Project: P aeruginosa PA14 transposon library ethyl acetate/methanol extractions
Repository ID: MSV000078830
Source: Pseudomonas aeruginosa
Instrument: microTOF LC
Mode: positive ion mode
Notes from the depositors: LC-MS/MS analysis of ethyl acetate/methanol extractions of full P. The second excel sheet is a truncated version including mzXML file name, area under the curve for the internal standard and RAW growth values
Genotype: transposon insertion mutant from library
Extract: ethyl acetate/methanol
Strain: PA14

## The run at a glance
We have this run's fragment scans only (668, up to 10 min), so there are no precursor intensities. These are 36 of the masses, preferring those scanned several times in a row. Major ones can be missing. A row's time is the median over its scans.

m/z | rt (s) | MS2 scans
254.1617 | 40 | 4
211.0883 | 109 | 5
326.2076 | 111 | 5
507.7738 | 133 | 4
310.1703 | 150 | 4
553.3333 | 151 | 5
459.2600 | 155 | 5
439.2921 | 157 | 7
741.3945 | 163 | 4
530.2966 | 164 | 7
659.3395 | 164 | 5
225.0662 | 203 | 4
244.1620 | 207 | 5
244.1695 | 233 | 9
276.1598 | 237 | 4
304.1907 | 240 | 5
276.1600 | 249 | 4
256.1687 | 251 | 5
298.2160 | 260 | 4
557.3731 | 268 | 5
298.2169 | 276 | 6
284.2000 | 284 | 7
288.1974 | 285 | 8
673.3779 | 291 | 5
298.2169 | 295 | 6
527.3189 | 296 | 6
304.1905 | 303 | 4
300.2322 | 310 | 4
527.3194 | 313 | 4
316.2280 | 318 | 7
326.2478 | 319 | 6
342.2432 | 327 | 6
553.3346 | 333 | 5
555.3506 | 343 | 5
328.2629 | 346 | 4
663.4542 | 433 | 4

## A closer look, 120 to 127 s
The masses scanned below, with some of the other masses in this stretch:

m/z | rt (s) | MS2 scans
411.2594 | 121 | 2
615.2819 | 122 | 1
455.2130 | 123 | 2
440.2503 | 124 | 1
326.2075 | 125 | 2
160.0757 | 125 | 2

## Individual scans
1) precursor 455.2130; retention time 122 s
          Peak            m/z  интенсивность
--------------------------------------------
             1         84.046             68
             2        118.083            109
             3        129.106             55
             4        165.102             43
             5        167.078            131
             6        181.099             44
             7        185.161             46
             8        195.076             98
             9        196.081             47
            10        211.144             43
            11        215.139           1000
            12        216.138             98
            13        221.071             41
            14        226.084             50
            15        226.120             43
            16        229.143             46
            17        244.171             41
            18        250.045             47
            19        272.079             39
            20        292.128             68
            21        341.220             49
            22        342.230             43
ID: Likely formula C20H30N4O8 ([M+H]+, ion C20H31N4O8+). A better scan would help confirm this. Confidence 0.82.
Candidates for C20H30N4O8 [M+H]+, with the chance of each: CC(C)C(NC(=O)C1CCCN1C(=O)C(CCC(=O)O)NC(=O)C1CCC(=O)N1)C(=O)O (in silico): 0.13; none of these: 0.87
Fragment ions: 341.220 C16H29N4O4+; 292.128 C14H18N3O4+; 250.045 C10H8N3O5+; 244.171 C16H22NO+; 221.071 C14H9N2O+; 216.138 C14H18NO+; 215.139 C10H19N2O3+; 211.144 C11H19N2O2+; 195.076 C9H11N2O3+; 181.099 C14H13+; 165.102 C9H13N2O+; 84.046 C4H6NO+

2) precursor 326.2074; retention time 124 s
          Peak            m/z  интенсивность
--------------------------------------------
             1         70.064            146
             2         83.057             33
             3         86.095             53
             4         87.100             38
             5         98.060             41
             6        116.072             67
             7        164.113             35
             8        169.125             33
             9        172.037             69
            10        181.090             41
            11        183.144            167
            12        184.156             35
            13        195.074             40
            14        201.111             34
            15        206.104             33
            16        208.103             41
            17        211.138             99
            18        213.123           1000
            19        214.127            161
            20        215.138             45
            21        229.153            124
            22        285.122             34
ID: Tentatively Ile-Pro-Pro, CCC(C)C(N)C(=O)N1CCCC1C(=O)N1CCCC1C(=O)O or a related isomer (C16H27N3O4, [M+H]+). Confidence 0.51.
Candidates for C16H27N3O4 [M+H]+, with the chance of each: Ile-Pro-Pro, CCC(C)C(N)C(=O)N1CCCC1C(=O)N1CCCC1C(=O)O: 0.34; Leu-Pro-Pro, CC(C)CC(N)C(=O)N1CCCC1C(=O)N1CCCC1C(=O)O: 0.30; none of these: 0.36
Fragment ions: 229.153 C11H21N2O3+ loss of C5H7NO; 215.138 C10H19N2O3+; 213.123 C10H17N2O3+; 172.037 C5H6N3O4+; 116.072 C5H10NO2+; 98.060 C5H8NO+; 86.095 C5H12N+; 70.064 C4H8N+

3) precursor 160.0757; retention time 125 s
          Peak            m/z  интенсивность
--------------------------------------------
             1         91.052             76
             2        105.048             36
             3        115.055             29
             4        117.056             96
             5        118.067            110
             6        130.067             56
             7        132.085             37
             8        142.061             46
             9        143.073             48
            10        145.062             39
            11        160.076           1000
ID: Ion formula C10H10NO+; adduct and structure open. A better scan would help confirm this.

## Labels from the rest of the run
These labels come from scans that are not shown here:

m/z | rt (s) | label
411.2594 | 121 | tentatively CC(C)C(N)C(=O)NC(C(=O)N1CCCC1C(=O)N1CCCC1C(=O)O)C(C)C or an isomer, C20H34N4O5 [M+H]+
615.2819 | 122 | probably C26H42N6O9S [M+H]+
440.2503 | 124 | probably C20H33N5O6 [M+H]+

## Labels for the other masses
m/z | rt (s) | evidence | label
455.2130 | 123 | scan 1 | probably C20H30N4O8 [M+H]+
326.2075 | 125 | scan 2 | tentatively Ile-Pro-Pro or an isomer, C16H27N3O4 [M+H]+
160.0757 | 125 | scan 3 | probably C10H10NO+